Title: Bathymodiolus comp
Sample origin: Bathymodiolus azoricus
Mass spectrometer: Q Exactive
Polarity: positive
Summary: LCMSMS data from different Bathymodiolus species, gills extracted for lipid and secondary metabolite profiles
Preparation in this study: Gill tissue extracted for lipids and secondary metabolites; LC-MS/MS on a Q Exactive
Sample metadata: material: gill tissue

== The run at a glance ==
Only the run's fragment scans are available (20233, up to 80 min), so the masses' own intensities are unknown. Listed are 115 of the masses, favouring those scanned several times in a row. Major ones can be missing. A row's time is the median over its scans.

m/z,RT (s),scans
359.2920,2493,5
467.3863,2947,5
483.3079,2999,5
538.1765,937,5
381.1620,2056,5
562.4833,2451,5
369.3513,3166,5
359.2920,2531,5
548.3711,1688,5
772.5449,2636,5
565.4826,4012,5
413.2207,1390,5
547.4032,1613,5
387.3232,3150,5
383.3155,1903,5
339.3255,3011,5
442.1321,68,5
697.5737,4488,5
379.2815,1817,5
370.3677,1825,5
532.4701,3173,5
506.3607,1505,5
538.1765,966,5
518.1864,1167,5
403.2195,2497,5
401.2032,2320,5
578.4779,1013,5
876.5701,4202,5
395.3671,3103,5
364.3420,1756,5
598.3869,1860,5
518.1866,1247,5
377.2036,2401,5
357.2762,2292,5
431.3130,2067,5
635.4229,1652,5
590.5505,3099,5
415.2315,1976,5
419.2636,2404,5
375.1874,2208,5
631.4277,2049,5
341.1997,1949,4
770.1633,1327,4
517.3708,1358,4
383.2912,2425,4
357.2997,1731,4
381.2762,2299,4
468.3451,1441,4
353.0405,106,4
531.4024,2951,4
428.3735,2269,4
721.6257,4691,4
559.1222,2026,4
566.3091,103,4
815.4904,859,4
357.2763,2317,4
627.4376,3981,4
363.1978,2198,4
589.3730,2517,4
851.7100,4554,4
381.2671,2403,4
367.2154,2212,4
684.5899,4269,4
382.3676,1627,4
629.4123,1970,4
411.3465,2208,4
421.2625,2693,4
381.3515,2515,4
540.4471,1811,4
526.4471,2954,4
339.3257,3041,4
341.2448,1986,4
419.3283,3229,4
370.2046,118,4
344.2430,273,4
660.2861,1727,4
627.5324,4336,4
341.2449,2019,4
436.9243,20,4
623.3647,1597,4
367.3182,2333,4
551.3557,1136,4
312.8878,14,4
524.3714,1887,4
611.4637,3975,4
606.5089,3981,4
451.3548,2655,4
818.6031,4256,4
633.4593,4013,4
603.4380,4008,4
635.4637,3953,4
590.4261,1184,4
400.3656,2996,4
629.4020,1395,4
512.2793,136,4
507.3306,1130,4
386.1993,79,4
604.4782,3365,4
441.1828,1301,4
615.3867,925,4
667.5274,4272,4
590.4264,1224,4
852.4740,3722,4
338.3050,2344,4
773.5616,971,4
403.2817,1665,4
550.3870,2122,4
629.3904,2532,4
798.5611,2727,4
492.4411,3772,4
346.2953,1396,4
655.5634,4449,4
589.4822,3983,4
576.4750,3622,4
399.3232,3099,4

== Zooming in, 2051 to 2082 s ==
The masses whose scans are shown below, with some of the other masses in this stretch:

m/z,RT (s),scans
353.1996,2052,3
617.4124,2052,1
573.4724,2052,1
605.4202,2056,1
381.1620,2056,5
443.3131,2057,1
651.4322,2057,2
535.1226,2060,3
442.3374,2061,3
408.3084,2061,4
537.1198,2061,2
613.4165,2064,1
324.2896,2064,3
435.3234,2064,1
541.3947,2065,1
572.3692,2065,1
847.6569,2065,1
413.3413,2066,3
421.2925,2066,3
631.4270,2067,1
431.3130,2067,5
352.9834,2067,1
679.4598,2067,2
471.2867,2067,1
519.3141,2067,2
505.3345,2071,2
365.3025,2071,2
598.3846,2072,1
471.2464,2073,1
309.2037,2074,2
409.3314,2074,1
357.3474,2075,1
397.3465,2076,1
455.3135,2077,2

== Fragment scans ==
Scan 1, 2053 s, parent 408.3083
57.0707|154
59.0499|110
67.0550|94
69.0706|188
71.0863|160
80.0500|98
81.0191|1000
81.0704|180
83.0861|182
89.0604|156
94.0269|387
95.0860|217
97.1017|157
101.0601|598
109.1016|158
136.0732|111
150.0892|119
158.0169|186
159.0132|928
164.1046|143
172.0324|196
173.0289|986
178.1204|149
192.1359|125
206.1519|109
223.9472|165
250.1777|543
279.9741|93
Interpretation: Fragments with one fitting formula: 109.1016 C8H13+, 101.0601 C5H9O2+, 97.1017 C7H13+, 95.0860 C7H11+, 89.0604 C4H9O2+, 83.0861 C6H11+, 81.0704 C6H9+, 80.0500 C5H6N+, 71.0863 C5H11+, 69.0706 C5H9+, 67.0550 C5H7+. Formula: undetermined. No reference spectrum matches.

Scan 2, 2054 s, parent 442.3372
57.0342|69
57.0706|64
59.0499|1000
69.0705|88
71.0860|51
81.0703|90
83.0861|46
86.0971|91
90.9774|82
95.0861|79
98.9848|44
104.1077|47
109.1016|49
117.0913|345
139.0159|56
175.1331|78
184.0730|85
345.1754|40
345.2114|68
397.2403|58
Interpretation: Likely PPG (7), CC(O)COC(C)COC(C)COC(C)COC(C)COC(C)COC(C)CO or a close isomer (C21H44O8, [M+NH4]+). Likely class: Organooxygen compounds.
Chance of each structure for C21H44O8 [M+NH4]+:
- 0.32 PPG (7), CC(O)COC(C)COC(C)COC(C)COC(C)COC(C)COC(C)CO
- 0.06 CC(O)COCC(C)OCC(C)OCC(C)OCC(C)OCC(C)OCC(C)O
- 0.62 something else
Fragment ions:
- 175.1331 = C9H19O3+
- 117.0913 = C6H13O2+
- 109.1016 = C8H13+
- 95.0861 = C7H11+
- 83.0861 = C6H11+
- 81.0703 = C6H9+
- 71.0860 = C5H11+
- 69.0705 = C5H9+
- 59.0499 = C3H7O+
- 57.0706 = C4H9+
- 57.0342 = C3H5O+

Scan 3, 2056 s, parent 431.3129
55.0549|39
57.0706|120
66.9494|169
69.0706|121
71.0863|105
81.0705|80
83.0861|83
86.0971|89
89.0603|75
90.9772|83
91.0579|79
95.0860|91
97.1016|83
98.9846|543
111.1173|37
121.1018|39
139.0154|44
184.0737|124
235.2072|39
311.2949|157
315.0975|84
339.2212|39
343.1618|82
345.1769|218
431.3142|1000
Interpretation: Fragments with one fitting formula: 121.1018 C9H13+, 111.1173 C8H15+, 97.1016 C7H13+, 95.0860 C7H11+, 89.0603 C4H9O2+, 86.0971 C5H12N+, 83.0861 C6H11+, 81.0705 C6H9+, 71.0863 C5H11+, 69.0706 C5H9+, 55.0549 C4H7+. Formula: undetermined. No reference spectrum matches.

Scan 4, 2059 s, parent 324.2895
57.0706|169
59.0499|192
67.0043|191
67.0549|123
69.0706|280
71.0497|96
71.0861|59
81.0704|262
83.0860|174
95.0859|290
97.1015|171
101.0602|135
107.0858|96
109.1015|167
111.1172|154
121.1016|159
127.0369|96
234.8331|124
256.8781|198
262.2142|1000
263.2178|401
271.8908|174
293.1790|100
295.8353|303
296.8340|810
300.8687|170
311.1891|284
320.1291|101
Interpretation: Ion formula probably C20H38NO2+.

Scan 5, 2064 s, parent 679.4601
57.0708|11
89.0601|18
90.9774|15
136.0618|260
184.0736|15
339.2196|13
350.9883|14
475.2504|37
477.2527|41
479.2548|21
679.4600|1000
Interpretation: The ion is C33H68NaO12+. Another ion of the same compound would help confirm this.

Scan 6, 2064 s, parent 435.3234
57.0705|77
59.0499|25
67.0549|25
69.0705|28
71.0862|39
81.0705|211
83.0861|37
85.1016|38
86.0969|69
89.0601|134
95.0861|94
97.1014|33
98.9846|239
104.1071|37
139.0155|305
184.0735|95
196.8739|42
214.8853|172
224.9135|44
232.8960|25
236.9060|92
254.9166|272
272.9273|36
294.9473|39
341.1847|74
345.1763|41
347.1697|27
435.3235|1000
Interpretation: Fragments with one fitting formula: 104.1071 C5H14NO+, 97.1014 C7H13+, 95.0861 C7H11+, 89.0601 C4H9O2+, 86.0969 C5H12N+, 85.1016 C6H13+, 83.0861 C6H11+, 81.0705 C6H9+, 71.0862 C5H11+, 69.0705 C5H9+, 67.0549 C5H7+, 59.0499 C3H7O+, 57.0705 C4H9+. Formula: undetermined. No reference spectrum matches.

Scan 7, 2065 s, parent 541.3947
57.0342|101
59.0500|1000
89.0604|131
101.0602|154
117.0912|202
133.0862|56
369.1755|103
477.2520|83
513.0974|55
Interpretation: Likely PPG (9), CC(O)COC(C)COC(C)COC(C)COC(C)COC(C)COC(C)COC(C)COC(C)CO or a close isomer (C27H56O10, [M+H]+). Likely class: Organooxygen compounds.
Chance of each structure for C27H56O10 [M+H]+:
- 0.36 PPG (9), CC(O)COC(C)COC(C)COC(C)COC(C)COC(C)COC(C)COC(C)COC(C)CO
- 0.64 something else
Fragment ions:
- 133.0862 = C6H13O3+
- 117.0912 = C6H13O2+
- 101.0602 = C5H9O2+
- 89.0604 = C4H9O2+
- 59.0500 = C3H7O+
- 57.0342 = C3H5O+

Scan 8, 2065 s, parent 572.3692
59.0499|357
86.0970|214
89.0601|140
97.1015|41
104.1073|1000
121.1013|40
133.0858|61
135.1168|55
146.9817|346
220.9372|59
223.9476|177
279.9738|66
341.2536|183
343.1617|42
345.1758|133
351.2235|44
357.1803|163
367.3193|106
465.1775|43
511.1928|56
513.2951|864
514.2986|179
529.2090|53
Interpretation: Ion C28H56NNaO7P+, likely [M+Na]+ of C28H56NO7P; structure open. Likely class: Glycerophospholipids.
Fragment ions:
- 513.2951 = C25H47NaO7P+ loss of C3H9N
- 367.3193 = C21H44NaO3+
- 357.1803 = C16H31NaO5P+
- 146.9817 = C2H5NaO4P+
- 135.1168 = C10H15+
- 121.1013 = C9H13+
- 104.1073 = C5H14NO+
- 97.1015 = C7H13+
- 86.0970 = C5H12N+
- 59.0499 = C3H7O+

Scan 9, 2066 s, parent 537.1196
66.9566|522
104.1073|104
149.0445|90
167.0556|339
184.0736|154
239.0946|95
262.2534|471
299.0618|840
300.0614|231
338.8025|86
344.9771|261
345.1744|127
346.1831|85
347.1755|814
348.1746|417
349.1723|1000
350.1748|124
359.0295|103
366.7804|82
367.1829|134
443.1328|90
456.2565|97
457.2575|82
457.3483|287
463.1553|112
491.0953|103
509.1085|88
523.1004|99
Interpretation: Fragments with one fitting formula: 104.1073 C5H14NO+. Formula: undetermined. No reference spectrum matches.

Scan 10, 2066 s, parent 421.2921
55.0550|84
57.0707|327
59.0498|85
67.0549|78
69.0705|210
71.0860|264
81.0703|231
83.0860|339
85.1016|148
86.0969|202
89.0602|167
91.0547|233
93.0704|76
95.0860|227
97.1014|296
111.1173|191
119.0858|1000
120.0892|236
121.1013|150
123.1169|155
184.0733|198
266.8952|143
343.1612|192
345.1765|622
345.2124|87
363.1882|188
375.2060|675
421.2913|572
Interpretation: Fragments with one fitting formula: 123.1169 C9H15+, 121.1013 C9H13+, 119.0858 C9H11+, 111.1173 C8H15+, 97.1014 C7H13+, 95.0860 C7H11+, 93.0704 C7H9+, 91.0547 C7H7+, 89.0602 C4H9O2+, 86.0969 C5H12N+, 85.1016 C6H13+, 83.0860 C6H11+, 81.0703 C6H9+, 71.0860 C5H11+, 69.0705 C5H9+, 67.0549 C5H7+, 59.0498 C3H7O+, 55.0550 C4H7+. Formula: undetermined. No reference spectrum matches.

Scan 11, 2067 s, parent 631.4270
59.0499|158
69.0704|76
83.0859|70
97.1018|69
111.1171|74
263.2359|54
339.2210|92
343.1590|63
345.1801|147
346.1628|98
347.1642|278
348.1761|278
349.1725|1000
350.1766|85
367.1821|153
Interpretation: Fragments with one fitting formula: 111.1171 C8H15+, 97.1018 C7H13+, 83.0859 C6H11+, 69.0704 C5H9+, 59.0499 C3H7O+. Formula: undetermined. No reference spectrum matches.

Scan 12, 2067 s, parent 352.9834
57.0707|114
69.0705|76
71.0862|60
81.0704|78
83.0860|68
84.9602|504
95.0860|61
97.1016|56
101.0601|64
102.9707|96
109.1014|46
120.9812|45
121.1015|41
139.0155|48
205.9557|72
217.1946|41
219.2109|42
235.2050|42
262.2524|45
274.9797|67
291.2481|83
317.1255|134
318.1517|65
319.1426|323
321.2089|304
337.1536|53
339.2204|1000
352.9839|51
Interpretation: Fragments with one fitting formula: 101.0601 C5H9O2+, 97.1016 C7H13+, 95.0860 C7H11+, 83.0860 C6H11+, 81.0704 C6H9+, 71.0862 C5H11+, 69.0705 C5H9+. Formula: undetermined. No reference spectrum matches.

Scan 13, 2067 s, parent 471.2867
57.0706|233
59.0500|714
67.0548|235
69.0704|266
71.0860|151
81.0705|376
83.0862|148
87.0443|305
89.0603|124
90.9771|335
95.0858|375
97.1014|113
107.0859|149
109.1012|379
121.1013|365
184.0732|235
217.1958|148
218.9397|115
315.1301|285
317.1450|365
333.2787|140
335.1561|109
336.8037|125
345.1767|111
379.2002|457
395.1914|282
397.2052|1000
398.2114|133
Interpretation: Fragments with one fitting formula: 121.1013 C9H13+, 109.1012 C8H13+, 107.0859 C8H11+, 97.1014 C7H13+, 95.0858 C7H11+, 89.0603 C4H9O2+, 87.0443 C4H7O2+, 83.0862 C6H11+, 81.0705 C6H9+, 71.0860 C5H11+, 69.0704 C5H9+, 67.0548 C5H7+, 57.0706 C4H9+. Formula: undetermined. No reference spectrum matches.

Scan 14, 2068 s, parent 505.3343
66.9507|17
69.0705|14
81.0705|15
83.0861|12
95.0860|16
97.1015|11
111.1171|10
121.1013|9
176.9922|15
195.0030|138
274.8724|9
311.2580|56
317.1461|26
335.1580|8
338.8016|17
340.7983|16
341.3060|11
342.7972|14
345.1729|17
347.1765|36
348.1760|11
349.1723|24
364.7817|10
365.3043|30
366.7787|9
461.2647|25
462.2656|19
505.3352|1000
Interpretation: The ion is C24H50NaO9+. Another ion of the same compound would help confirm this.

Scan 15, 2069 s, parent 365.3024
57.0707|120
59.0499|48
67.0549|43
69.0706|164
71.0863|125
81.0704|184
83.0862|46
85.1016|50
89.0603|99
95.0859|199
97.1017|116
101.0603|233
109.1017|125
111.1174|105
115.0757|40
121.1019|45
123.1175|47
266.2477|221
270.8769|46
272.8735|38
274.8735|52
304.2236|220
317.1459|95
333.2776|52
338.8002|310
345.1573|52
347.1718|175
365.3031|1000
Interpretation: Ion formula probably C21H42NaO3+.
Fragment ions:
- 365.3031 = precursor
- 333.2776 = C20H38NaO2+ loss of CH4O
- 123.1175 = C9H15+
- 121.1019 = C9H13+
- 115.0757 = C6H11O2+
- 111.1174 = C8H15+
- 109.1017 = C8H13+
- 101.0603 = C5H9O2+
- 97.1017 = C7H13+
- 95.0859 = C7H11+
- 85.1016 = C6H13+
- 83.0862 = C6H11+
- 81.0704 = C6H9+
- 71.0863 = C5H11+
- 69.0706 = C5H9+
- 67.0549 = C5H7+
- 59.0499 = C3H7O+
- 57.0707 = C4H9+

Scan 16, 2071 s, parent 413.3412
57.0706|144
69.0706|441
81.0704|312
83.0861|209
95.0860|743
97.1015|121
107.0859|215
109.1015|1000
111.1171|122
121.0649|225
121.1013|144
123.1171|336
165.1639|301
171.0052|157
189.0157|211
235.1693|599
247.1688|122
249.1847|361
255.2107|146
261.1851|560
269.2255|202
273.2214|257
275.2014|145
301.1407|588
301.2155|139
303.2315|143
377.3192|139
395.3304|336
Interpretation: The ion is C28H45O2+.
Fragment ions:
- 275.2014 = C18H27O2+ loss of C10H18
- 273.2214 = C19H29O+ loss of C9H16O
- 261.1851 = C17H25O2+ loss of C11H20
- 255.2107 = C19H27+ loss of C9H18O2
- 249.1847 = C16H25O2+ loss of C12H20
- 235.1693 = C15H23O2+ loss of C13H22
- 165.1639 = C12H21+
- 123.1171 = C9H15+
- 121.1013 = C9H13+
- 121.0649 = C8H9O+
- 111.1171 = C8H15+
- 109.1015 = C8H13+
- 107.0859 = C8H11+
- 97.1015 = C7H13+
- 95.0860 = C7H11+
- 83.0861 = C6H11+
- 81.0704 = C6H9+
- 69.0706 = C5H9+
- 57.0706 = C4H9+

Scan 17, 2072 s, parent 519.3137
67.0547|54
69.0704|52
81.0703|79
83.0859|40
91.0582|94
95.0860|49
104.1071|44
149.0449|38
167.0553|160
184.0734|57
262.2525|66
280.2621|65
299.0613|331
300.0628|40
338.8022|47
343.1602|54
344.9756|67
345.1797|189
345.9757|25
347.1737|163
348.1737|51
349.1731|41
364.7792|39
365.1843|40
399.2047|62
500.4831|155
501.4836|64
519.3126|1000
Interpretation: Likely siloxane background ion. This scan alone may not settle the call.

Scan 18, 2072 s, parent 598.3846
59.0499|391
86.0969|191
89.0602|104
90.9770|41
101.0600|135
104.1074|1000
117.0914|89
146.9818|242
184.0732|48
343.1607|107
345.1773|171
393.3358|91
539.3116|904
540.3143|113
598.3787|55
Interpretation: A weak lead: LPC 22:2, C30H58NO7P, [M+Na]+.
Fragment ions:
- 539.3116 = C27H49NaO7P+ loss of C3H9N
- 393.3358 = C23H46NaO3+
- 146.9818 = C2H5NaO4P+
- 117.0914 = C6H13O2+
- 104.1074 = C5H14NO+
- 101.0600 = C5H9O2+
- 86.0969 = C5H12N+
- 59.0499 = C3H7O+

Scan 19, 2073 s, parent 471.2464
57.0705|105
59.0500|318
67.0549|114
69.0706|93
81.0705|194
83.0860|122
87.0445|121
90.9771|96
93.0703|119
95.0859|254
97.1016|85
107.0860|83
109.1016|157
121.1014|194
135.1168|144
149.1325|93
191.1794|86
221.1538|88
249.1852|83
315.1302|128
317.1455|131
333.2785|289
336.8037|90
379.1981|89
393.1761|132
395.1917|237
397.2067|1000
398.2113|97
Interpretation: Fragments with one fitting formula: 149.1325 C11H17+, 135.1168 C10H15+, 121.1014 C9H13+, 109.1016 C8H13+, 107.0860 C8H11+, 97.1016 C7H13+, 95.0859 C7H11+, 93.0703 C7H9+, 87.0445 C4H7O2+, 83.0860 C6H11+, 81.0705 C6H9+, 69.0706 C5H9+, 67.0549 C5H7+, 57.0705 C4H9+. Formula: undetermined. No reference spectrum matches.

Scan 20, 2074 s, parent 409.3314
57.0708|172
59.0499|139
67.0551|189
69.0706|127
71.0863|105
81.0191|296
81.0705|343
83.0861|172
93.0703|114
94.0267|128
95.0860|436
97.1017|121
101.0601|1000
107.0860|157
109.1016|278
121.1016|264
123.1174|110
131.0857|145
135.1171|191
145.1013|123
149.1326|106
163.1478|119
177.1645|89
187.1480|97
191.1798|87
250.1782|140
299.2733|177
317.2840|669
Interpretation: Ion C25H45O4+, likely [M+H]+ of C25H44O4; structure open.
Fragment ions:
- 317.2840 = C22H37O+ loss of C3H8O3
- 299.2733 = C22H35+
- 191.1798 = C14H23+
- 187.1480 = C14H19+
- 177.1645 = C13H21+
- 163.1478 = C12H19+
- 149.1326 = C11H17+
- 145.1013 = C11H13+
- 135.1171 = C10H15+
- 131.0857 = C10H11+
- 123.1174 = C9H15+
- 121.1016 = C9H13+
- 109.1016 = C8H13+
- 107.0860 = C8H11+
- 101.0601 = C5H9O2+
- 97.1017 = C7H13+
- 95.0860 = C7H11+
- 93.0703 = C7H9+
- 83.0861 = C6H11+
- 81.0705 = C6H9+
- 71.0863 = C5H11+
- 69.0706 = C5H9+
- 67.0551 = C5H7+
- 59.0499 = C3H7O+
- 57.0708 = C4H9+

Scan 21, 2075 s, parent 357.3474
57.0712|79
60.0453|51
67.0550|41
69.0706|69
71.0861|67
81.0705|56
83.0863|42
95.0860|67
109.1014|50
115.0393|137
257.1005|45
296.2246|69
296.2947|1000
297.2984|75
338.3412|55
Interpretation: Ion formula probably C21H45N2O2+.
Chance of each structure for C21H44N2O2 [M+H]+:
- 0.25 3-(hexadecanoylamino)-N,N-dimethylpropan-1-amine oxide, CCCCCCCCCCCCCCCC(=O)NCCC[N+](C)(C)[O-]
- 0.75 something else
Fragment ions:
- 296.2947 = C19H38NO+ loss of C2H7NO
- 109.1014 = C8H13+
- 95.0860 = C7H11+
- 83.0863 = C6H11+
- 81.0705 = C6H9+
- 71.0861 = C5H11+
- 69.0706 = C5H9+
- 67.0550 = C5H7+
- 60.0453 = C2H6NO+

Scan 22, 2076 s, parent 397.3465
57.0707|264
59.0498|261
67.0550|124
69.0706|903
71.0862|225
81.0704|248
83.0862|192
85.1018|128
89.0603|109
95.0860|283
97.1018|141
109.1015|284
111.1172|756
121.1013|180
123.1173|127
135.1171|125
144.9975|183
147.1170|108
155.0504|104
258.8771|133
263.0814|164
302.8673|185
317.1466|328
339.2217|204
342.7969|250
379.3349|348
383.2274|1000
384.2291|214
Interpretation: Ion C28H45O+, likely [M+H]+ of C28H44O; structure open.
Chance of each structure for C28H44O [M+H]+:
- 0.07 Ergosterol, CC(C)C(C)C=CC(C)C1CCC2C3=CC=C4CC(O)CCC4(C)C3CCC21C
- 0.06 C=C(CCC(C=O)C1CCC2C3=CCC4CCCCC4(C)C3CCC21C)C(C)C
- 0.05 Vitamin D2, C=C1CCC(O)CC1=CC=C1CCCC2(C)C1CCC2C(C)C=CC(C)C(C)C
- 0.82 something else
Fragment ions:
- 147.1170 = C11H15+
- 135.1171 = C10H15+
- 123.1173 = C9H15+
- 121.1013 = C9H13+
- 111.1172 = C8H15+
- 109.1015 = C8H13+
- 97.1018 = C7H13+
- 95.0860 = C7H11+
- 85.1018 = C6H13+
- 83.0862 = C6H11+
- 81.0704 = C6H9+
- 71.0862 = C5H11+
- 69.0706 = C5H9+
- 67.0550 = C5H7+
- 59.0498 = C3H7O+
- 57.0707 = C4H9+

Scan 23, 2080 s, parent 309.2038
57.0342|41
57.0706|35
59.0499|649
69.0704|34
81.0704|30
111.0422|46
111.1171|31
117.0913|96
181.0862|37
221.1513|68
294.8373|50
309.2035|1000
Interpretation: [M+Na]+ of C16H30O4; best candidate, uncertain: 2,2,4-Trimethyl-1,3-pentadienol diisobutyrate, CC(C)C(=O)OCC(C)(C)C(OC(=O)C(C)C)C(C)C.
Chance of each structure for C16H30O4 [M+Na]+:
- 0.51 2,2,4-Trimethyl-1,3-pentadienol diisobutyrate, CC(C)C(=O)OCC(C)(C)C(OC(=O)C(C)C)C(C)C
- 0.49 something else
Fragment ions:
- 309.2035 = precursor
- 221.1513 = C12H22NaO2+ loss of C4H8O2
- 117.0913 = C6H13O2+ loss of C10H17NaO2
- 111.1171 = C8H15+ loss of C8H15NaO4
- 111.0422 = C4H8NaO2+ loss of C12H22O2
- 81.0704 = C6H9+
- 69.0704 = C5H9+
- 59.0499 = C3H7O+
- 57.0706 = C4H9+
- 57.0342 = C3H5O+

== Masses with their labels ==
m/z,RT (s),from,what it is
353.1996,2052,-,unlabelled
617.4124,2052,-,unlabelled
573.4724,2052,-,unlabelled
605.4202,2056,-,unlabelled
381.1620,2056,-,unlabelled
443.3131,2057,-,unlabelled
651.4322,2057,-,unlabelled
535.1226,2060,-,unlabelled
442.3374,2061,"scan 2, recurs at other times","likely PPG (7) or an isomer, C21H44O8 [M+NH4]+, usually a lab contaminant (perhaps background, or a peak's tail)"
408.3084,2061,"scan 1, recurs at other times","unlabelled (perhaps background, or a peak's tail)"
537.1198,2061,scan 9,unlabelled
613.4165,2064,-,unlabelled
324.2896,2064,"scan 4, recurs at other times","tentatively C20H38NO2+ (perhaps background, or a peak's tail)"
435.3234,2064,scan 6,unlabelled
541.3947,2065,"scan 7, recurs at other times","likely PPG (9) or an isomer, C27H56O10 [M+H]+, usually a lab contaminant (perhaps background, or a peak's tail)"
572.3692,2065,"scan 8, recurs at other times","probably C28H56NO7P [M+Na]+ (perhaps background, or a peak's tail)"
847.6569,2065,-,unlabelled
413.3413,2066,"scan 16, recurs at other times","C28H45O2+ (perhaps background, or a peak's tail)"
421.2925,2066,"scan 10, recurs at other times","unlabelled (perhaps background, or a peak's tail)"
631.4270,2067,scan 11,unlabelled
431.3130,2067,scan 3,unlabelled
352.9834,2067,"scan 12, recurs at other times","unlabelled (perhaps background, or a peak's tail)"
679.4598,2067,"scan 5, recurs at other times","probably C33H68NaO12+ (perhaps background, or a peak's tail)"
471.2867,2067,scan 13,unlabelled
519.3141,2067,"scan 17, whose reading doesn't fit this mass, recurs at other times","unlabelled (perhaps background, or a peak's tail)"
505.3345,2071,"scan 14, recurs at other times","probably C24H50NaO9+ (perhaps background, or a peak's tail)"
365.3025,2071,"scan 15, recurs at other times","tentatively C21H42NaO3+ (perhaps background, or a peak's tail)"
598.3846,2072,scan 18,"tentatively LPC 22:2, C30H58NO7P [M+Na]+"
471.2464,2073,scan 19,unlabelled
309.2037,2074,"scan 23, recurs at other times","tentatively 2,2,4-Trimethyl-1,3-pentadienol diisobutyrate, C16H30O4 [M+Na]+, usually a lab contaminant (perhaps background, or a peak's tail)"
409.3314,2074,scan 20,probably C25H44O4 [M+H]+
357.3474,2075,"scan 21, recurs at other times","tentatively C21H45N2O2+ (perhaps background, or a peak's tail)"
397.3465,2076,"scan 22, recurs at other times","probably C28H44O [M+H]+ (perhaps background, or a peak's tail)"
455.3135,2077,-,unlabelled